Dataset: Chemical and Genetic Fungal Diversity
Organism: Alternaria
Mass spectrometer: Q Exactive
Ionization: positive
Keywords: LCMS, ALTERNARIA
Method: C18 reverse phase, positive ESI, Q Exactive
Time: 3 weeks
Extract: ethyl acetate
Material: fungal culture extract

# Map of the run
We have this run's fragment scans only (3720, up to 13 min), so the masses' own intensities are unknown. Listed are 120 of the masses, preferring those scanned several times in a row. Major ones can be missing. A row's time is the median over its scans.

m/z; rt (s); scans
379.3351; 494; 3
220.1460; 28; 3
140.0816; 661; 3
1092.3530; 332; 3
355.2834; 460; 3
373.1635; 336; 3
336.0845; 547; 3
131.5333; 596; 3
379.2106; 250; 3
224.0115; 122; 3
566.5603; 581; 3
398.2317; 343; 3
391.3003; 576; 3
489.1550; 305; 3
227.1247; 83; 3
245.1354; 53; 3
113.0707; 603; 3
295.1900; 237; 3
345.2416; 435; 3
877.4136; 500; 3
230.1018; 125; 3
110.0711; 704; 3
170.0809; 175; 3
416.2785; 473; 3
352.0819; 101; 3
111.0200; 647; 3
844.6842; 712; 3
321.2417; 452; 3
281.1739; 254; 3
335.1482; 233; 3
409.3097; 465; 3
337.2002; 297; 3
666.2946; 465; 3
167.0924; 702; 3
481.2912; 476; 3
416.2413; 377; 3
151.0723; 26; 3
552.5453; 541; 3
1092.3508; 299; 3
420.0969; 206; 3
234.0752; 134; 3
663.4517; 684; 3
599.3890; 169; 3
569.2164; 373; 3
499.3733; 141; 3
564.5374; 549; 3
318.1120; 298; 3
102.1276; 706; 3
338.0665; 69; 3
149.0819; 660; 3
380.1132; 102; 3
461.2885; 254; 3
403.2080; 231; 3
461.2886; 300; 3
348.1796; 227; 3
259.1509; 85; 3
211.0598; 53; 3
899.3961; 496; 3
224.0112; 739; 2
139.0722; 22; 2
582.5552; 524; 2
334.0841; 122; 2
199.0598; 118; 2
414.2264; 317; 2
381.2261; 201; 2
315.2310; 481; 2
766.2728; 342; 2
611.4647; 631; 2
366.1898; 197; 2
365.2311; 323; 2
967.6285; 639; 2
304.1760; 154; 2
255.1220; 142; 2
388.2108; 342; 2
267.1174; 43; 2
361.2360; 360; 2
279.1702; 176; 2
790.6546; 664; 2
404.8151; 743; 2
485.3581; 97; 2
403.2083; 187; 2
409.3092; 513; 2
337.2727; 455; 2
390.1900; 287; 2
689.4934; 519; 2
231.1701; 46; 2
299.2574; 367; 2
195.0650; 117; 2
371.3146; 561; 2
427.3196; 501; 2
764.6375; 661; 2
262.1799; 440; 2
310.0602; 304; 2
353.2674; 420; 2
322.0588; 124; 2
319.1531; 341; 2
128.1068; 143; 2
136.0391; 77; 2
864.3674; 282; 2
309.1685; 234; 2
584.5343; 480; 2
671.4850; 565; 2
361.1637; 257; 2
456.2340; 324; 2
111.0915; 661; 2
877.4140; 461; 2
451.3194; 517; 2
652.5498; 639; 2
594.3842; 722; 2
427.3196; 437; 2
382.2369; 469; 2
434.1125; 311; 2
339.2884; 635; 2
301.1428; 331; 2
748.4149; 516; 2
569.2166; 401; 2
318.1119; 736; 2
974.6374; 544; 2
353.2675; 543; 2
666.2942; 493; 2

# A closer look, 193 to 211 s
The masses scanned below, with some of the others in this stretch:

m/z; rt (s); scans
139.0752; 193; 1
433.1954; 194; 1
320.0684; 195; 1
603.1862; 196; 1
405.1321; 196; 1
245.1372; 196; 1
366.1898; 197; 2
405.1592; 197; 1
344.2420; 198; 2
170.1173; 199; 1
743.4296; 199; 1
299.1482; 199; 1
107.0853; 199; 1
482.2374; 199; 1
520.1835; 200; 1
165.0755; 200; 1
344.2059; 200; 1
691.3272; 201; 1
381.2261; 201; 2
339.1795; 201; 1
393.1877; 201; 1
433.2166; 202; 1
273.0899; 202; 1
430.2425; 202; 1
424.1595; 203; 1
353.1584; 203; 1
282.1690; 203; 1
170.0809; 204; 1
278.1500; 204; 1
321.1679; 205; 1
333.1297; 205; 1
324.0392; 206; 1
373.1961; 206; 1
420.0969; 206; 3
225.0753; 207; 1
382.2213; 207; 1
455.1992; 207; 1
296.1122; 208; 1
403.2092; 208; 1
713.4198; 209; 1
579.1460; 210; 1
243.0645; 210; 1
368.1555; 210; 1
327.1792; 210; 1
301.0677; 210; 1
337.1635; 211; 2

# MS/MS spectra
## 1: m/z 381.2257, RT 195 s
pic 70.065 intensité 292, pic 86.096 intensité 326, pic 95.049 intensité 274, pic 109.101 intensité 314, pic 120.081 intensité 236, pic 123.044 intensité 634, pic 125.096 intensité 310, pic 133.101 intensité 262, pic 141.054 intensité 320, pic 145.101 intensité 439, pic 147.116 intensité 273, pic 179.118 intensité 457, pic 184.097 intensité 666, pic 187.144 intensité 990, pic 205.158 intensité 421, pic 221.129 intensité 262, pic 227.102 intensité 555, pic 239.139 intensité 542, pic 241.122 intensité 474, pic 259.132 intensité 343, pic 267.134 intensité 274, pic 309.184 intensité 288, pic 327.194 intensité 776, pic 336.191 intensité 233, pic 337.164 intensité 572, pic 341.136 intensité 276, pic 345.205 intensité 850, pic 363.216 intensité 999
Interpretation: Candidate ion formulas, none certain: C16H34ClN4O4+, score 0.09. Losses from the precursor: H2O to 363.216, 2 H2O to 345.205, 3 H2O to 327.194. By mass alone: 147.116 C11H15+, 145.101 C11H13+, 141.054 C7H9O3+, 133.101 C10H13+, 125.096 C8H13O+, 123.044 C7H7O2+, 120.081 C8H10N+, 109.101 C8H13+, 95.049 C6H7O+, 86.096 C5H12N+, 70.065 C4H8N+.

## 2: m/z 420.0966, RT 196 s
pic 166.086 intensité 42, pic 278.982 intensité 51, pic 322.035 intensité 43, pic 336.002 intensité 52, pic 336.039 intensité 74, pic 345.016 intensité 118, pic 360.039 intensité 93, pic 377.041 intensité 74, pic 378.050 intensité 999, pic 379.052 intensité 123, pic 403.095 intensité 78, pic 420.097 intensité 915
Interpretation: Likely iron adduct ion: FeC18H24N2O6+.

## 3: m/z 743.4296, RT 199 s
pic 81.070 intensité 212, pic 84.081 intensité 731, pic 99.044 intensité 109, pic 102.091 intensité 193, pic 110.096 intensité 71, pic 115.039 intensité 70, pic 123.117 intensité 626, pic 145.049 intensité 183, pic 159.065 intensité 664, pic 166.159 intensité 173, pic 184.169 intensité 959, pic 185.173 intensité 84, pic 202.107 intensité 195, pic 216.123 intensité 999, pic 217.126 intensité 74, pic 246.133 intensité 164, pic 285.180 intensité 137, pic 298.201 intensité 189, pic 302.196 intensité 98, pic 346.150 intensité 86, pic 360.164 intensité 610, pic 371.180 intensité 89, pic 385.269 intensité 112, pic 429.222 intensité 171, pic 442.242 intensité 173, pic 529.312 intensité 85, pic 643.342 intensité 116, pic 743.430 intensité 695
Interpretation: Candidate ion formulas, none certain: C37H63N2O13+, score 0.09. By mass alone: 166.159 C11H20N+, 159.065 C7H11O4+, 145.049 C6H9O4+, 123.117 C9H15+, 115.039 C5H7O3+, 110.096 C7H12N+, 102.091 C5H12NO+, 99.044 C5H7O2+, 84.081 C5H10N+, 81.070 C6H9+.

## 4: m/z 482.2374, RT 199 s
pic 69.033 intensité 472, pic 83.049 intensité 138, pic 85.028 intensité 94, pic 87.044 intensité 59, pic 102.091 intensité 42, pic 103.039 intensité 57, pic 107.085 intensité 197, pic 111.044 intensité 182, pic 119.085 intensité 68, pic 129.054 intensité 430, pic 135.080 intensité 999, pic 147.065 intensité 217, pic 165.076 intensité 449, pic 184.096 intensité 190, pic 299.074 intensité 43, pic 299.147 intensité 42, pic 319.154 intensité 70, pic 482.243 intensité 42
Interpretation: Tentative composition C24H36NO9+. The call may need more than this one scan.
Peak assignments: 482.243 precursor | 319.154 C18H23O5+ (C6H13NO4 lost) | 184.096 C9H14NO3+ | 165.076 C6H13O5+ | 147.065 C6H11O4+ | 135.080 C9H11O+ | 129.054 C6H9O3+ | 119.085 C9H11+ | 111.044 C6H7O2+ | 107.085 C8H11+ | 103.039 C4H7O3+ | 87.044 C4H7O2+ | 85.028 C4H5O2+ | 83.049 C5H7O+ | 69.033 C4H5O+

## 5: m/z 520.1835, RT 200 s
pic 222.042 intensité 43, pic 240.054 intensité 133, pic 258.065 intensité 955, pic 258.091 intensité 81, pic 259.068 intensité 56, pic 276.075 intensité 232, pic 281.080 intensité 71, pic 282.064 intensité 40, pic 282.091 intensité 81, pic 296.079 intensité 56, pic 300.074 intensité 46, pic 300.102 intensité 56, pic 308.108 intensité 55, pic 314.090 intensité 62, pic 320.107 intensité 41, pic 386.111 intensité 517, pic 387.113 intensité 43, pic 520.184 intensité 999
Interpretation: Candidate ion formulas, none certain: C22H34NO11S+, score 0.24.

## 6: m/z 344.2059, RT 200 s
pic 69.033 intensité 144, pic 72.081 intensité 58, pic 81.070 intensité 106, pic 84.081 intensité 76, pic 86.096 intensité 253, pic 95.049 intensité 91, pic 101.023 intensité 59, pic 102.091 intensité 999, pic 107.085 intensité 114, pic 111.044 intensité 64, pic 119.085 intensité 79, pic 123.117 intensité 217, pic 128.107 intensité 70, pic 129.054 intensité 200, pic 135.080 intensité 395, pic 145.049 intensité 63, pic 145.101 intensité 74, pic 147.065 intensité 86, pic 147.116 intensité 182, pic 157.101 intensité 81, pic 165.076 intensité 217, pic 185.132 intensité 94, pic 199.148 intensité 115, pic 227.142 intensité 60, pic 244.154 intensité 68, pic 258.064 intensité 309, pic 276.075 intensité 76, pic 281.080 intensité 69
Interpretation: Tentative composition C17H30NO6+.
Peak assignments: 244.154 C12H22NO4+ (C5H8O2 lost) | 227.142 C16H19O+ | 199.148 C15H19+ | 185.132 C14H17+ | 165.076 C6H13O5+ (C11H17NO lost) | 157.101 C12H13+ | 147.116 C11H15+ (C6H15NO6 lost) | 147.065 C6H11O4+ (C11H19NO2 lost) | 145.101 C11H13+ | 145.049 C6H9O4+ (C11H21NO2 lost) | 135.080 C9H11O+ | 129.054 C6H9O3+ | 123.117 C9H15+ | 119.085 C9H11+ | 111.044 C6H7O2+ | 107.085 C8H11+ | 101.023 C4H5O3+ | 95.049 C6H7O+ | 81.070 C6H9+ | 69.033 C4H5O+

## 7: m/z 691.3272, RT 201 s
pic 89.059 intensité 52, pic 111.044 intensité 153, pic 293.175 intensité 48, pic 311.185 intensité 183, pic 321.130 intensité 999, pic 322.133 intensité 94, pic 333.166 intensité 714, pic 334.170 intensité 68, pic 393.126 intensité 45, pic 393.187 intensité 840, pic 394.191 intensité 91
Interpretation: By mass alone: 111.044 C6H7O2+, 89.059 C4H9O2+.

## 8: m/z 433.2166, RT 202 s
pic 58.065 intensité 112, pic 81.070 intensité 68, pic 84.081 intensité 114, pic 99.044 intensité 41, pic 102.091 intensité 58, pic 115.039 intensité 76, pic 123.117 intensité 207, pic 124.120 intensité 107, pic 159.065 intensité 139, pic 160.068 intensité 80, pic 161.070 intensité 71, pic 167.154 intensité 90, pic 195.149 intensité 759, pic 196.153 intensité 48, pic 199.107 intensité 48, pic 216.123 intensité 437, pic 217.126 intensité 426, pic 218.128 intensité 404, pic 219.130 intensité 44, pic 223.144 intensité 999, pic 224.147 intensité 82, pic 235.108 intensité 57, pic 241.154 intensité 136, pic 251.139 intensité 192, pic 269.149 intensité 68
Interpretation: By mass alone: 167.154 C10H19N2+, 159.065 C7H11O4+, 123.117 C9H15+, 115.039 C5H7O3+, 102.091 C5H12NO+, 84.081 C5H10N+, 81.070 C6H9+, 58.065 C3H8N+.

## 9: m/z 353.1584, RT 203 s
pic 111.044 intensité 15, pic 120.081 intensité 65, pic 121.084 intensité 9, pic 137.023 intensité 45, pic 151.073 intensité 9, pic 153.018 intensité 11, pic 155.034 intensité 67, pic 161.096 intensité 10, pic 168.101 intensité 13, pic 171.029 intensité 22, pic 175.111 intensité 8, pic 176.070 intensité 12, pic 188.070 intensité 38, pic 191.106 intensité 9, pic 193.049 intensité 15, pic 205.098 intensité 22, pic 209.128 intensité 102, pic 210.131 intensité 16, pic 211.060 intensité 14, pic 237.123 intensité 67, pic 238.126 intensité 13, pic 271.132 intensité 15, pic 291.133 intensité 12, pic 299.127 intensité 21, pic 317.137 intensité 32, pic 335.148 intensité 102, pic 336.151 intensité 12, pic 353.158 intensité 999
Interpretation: Losses from the precursor: H2O to 335.148, 2 H2O to 317.137, 3 H2O to 299.127. By mass alone: 171.029 C7H7O5+, 155.034 C7H7O4+, 120.081 C8H10N+, 111.044 C6H7O2+.

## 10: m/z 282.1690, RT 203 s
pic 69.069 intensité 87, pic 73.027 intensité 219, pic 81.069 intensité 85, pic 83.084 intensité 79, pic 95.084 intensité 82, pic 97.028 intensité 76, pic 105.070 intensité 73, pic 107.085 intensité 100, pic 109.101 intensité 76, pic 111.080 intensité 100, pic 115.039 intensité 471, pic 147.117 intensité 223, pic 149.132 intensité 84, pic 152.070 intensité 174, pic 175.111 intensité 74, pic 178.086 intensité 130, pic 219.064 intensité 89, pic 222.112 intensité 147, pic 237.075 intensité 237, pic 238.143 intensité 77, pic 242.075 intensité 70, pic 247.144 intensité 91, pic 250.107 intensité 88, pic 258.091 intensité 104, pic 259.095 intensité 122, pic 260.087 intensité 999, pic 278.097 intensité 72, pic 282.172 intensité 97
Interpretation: C15H24NO4+; most likely C15H20O4 as [M+NH4]+. No structure assigned. This scan alone may not settle the call.
Peak assignments: 282.172 precursor | 238.143 C13H20NO3+ (C2H4O lost) | 222.112 C12H16NO3+ (C3H8O lost) | 178.086 C10H12NO2+ (C5H12O2 lost) | 175.111 C12H15O+ (C3H9NO3 lost) | 152.070 C8H10NO2+ (C7H14O2 lost) | 149.132 C11H17+ (C4H7NO4 lost) | 147.117 C11H15+ (C4H9NO4 lost) | 115.039 C5H7O3+ (C10H17NO lost) | 111.080 C7H11O+ (C8H13NO3 lost) | 109.101 C8H13+ (C7H11NO4 lost) | 107.085 C8H11+ (C7H13NO4 lost) | 105.070 C8H9+ (C7H15NO4 lost) | 97.028 C5H5O2+ (C10H19NO2 lost) | 83.084 C6H11+ (C9H13NO4 lost) | 81.069 C6H9+ | 73.027 C3H5O2+ | 69.069 C5H9+

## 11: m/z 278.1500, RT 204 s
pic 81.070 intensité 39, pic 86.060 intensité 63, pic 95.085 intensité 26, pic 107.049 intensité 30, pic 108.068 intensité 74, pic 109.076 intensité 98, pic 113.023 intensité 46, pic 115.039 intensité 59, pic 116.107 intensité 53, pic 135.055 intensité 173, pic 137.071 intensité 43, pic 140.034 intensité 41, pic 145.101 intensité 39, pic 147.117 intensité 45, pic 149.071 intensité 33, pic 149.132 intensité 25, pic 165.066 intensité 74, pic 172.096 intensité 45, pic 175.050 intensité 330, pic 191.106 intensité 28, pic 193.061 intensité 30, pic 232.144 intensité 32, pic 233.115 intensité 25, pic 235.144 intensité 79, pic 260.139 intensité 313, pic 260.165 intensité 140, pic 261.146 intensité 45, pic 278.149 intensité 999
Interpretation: Candidate ion formulas, none certain: C14H20N3O3+, score 0.75. Top candidate: [M+H]+ of C14H19N3O3. Under C14H20N3O3+: assigned ions: 260.139 C14H18N3O2+, 235.144 C13H19N2O2+, 232.144 C13H18N3O+, 193.061 C9H9N2O3+, 191.106 C12H15O2+, 175.050 C9H7N2O2+, 172.096 C8H14NO3+, 165.066 C8H9N2O2+, 149.132 C11H17+, 149.071 C8H9N2O+, 147.117 C11H15+, 145.101 C11H13+, 140.034 C6H6NO3+, 137.071 C7H9N2O+, 135.055 C7H7N2O+, 116.107 C6H14NO+, 115.039 C5H7O3+, 113.023 C5H5O3+, 109.076 C6H9N2+, 107.049 C7H7O+, 95.085 C7H11+, 86.060 C4H8NO+, 81.070 C6H9+. Losses from the precursor: H2O to 260.139, HNCO to 235.144.

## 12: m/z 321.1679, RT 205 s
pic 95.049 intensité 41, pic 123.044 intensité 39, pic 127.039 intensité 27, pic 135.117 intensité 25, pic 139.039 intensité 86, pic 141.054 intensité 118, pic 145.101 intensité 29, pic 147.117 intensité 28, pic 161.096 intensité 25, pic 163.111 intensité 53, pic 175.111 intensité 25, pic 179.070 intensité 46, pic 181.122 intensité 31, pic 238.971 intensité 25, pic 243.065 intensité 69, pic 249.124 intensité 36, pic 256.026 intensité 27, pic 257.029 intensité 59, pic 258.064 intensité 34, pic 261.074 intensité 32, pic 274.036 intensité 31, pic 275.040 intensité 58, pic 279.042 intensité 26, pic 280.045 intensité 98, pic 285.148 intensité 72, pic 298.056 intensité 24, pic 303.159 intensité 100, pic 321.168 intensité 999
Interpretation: C18H25O5+; most likely C18H24O5 as [M+H]+. No structure assigned. This scan alone may not settle the call.
Peak assignments: 321.168 precursor | 303.159 C18H23O4+ (H2O lost) | 285.148 C18H21O3+ (2 H2O lost) | 181.122 C11H17O2+ (C7H8O3 lost) | 179.070 C10H11O3+ (C8H14O2 lost) | 175.111 C12H15O+ (C6H10O4 lost) | 163.111 C11H15O+ (C7H10O4 lost) | 161.096 C11H13O+ (C7H12O4 lost) | 147.117 C11H15+ (C7H10O5 lost) | 145.101 C11H13+ (C7H12O5 lost) | 141.054 C7H9O3+ (C11H16O2 lost) | 139.039 C7H7O3+ (C11H18O2 lost) | 135.117 C10H15+ (C8H10O5 lost) | 127.039 C6H7O3+ (C12H18O2 lost) | 123.044 C7H7O2+ (C11H18O3 lost) | 95.049 C6H7O+

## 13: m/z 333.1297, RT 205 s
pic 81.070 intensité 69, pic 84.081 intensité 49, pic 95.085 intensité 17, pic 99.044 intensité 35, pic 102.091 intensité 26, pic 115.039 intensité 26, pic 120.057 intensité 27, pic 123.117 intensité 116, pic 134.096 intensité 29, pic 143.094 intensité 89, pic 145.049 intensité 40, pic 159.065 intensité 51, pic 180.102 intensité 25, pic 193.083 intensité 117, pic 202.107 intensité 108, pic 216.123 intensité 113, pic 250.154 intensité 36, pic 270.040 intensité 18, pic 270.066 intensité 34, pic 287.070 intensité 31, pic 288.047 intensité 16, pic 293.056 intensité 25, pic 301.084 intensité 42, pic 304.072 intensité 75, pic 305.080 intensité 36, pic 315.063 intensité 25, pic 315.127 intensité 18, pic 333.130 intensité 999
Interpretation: By mass alone: 159.065 C7H11O4+, 145.049 C6H9O4+, 123.117 C9H15+, 115.039 C5H7O3+, 102.091 C5H12NO+, 99.044 C5H7O2+, 95.085 C7H11+, 84.081 C5H10N+, 81.070 C6H9+.

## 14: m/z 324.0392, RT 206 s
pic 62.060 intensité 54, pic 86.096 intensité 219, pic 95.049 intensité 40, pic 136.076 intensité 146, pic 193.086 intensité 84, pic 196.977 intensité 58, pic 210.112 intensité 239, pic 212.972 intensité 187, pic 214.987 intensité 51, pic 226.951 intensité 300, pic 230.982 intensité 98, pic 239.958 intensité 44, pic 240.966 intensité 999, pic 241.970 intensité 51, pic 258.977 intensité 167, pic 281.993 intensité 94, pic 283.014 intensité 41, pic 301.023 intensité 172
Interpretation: Candidate ion formulas, none certain: C12H16Cl2NO5+, score 0.09. By mass alone: 136.076 C8H10NO+, 86.096 C5H12N+, 62.060 C2H8NO+.

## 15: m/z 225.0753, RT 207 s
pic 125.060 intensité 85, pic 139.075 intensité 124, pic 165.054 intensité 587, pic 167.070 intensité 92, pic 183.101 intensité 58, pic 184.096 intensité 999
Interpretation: Tentative composition C11H13O5+. Much of the strong signal is not assigned to this ion.

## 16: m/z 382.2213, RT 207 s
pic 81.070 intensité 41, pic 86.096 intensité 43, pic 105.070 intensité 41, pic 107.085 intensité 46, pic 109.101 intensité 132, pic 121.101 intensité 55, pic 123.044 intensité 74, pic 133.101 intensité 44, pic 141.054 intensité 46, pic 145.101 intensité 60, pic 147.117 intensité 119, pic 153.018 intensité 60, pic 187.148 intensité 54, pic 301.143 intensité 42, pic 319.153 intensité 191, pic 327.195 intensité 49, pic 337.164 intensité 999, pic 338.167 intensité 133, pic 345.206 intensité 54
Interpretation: C20H32NO6+; most likely C20H28O6 as [M+NH4]+. No structure assigned.
Peak assignments: 337.164 C18H25O6+ (C2H7N lost) | 319.153 C18H23O5+ | 301.143 C18H21O4+ | 187.148 C14H19+ (C6H13NO6 lost) | 153.018 C7H5O4+ | 147.117 C11H15+ | 145.101 C11H13+ | 141.054 C7H9O3+ | 133.101 C10H13+ | 123.044 C7H7O2+ | 121.101 C9H13+ | 109.101 C8H13+ | 107.085 C8H11+ | 105.070 C8H9+ | 81.070 C6H9+

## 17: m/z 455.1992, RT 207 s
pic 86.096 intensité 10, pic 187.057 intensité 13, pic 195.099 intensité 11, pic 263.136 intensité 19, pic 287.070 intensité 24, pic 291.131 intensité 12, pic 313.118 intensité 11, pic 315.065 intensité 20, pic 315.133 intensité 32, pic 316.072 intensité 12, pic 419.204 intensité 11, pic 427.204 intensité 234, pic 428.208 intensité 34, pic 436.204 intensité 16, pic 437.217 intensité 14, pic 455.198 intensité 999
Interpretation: Tentative composition C19H32N2NaO9+.
Peak assignments: 455.198 precursor | 427.204 C18H32N2NaO8+ (CO lost) | 315.133 C17H19N2O4+ | 313.118 C17H17N2O4+ | 291.131 C13H20N2NaO4+ (C6H12O5 lost) | 263.136 C12H20N2NaO3+ (C7H12O6 lost) | 195.099 C9H16NaO3+ | 187.057 C6H12NaO5+ | 86.096 C5H12N+

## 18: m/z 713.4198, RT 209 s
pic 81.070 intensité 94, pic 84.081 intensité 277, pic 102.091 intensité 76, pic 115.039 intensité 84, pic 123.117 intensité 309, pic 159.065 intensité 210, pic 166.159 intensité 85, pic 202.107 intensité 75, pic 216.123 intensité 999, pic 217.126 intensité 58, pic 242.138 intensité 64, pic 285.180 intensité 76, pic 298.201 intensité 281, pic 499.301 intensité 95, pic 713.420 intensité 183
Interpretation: Tentative composition C36H61N2O12+.
Peak assignments: 713.420 precursor | 499.301 C25H43N2O8+ | 298.201 C16H28NO4+ | 285.180 C14H25N2O4+ | 242.138 C12H20NO4+ | 216.123 C10H18NO4+ | 202.107 C9H16NO4+ | 166.159 C11H20N+ | 159.065 C7H11O4+ | 123.117 C9H15+ | 115.039 C5H7O3+ | 102.091 C5H12NO+ | 84.081 C5H10N+ | 81.070 C6H9+

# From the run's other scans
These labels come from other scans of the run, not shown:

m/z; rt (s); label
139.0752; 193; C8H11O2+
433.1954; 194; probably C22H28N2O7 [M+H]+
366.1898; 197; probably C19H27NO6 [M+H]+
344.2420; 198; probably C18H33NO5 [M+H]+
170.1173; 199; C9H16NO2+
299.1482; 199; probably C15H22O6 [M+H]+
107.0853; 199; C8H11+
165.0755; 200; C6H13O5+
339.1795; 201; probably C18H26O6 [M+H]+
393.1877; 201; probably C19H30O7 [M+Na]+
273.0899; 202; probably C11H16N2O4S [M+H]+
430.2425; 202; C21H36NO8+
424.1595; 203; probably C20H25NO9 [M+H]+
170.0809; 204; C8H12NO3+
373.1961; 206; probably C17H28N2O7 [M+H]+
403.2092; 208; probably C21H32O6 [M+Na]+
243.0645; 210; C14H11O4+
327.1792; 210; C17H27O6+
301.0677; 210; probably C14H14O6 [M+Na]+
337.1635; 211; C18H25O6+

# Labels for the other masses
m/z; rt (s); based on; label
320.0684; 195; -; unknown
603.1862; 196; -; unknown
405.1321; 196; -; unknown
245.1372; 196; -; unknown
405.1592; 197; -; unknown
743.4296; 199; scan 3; unknown
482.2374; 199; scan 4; tentatively C24H36NO9+
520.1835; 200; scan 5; unknown
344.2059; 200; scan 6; tentatively C17H30NO6+
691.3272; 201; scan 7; unknown
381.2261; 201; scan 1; unknown
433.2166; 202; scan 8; unknown
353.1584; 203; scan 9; unknown
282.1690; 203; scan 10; probably C15H20O4 [M+NH4]+
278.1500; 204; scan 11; unknown
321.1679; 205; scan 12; probably C18H24O5 [M+H]+
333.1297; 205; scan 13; unknown
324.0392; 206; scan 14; unknown
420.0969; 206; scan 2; probably an iron adduct ion
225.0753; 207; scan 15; tentatively C11H13O5+ (the spectrum may be mixed)
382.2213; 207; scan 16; probably C20H28O6 [M+NH4]+
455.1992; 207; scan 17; tentatively C19H32N2NaO9+
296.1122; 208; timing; probably [M+NH4]+ of the molecule that gives 301.0677 (C14H14O6)
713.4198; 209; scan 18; tentatively C36H61N2O12+
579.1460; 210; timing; probably [2M+Na]+ of the molecule that gives 301.0677 (C14H14O6)
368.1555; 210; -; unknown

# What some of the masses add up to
- At 210 s, 3 masses probably come from one molecule, C14H14O6: 301.0677 [M+Na]+, 296.1122 [M+NH4]+ and 579.1460 [2M+Na]+.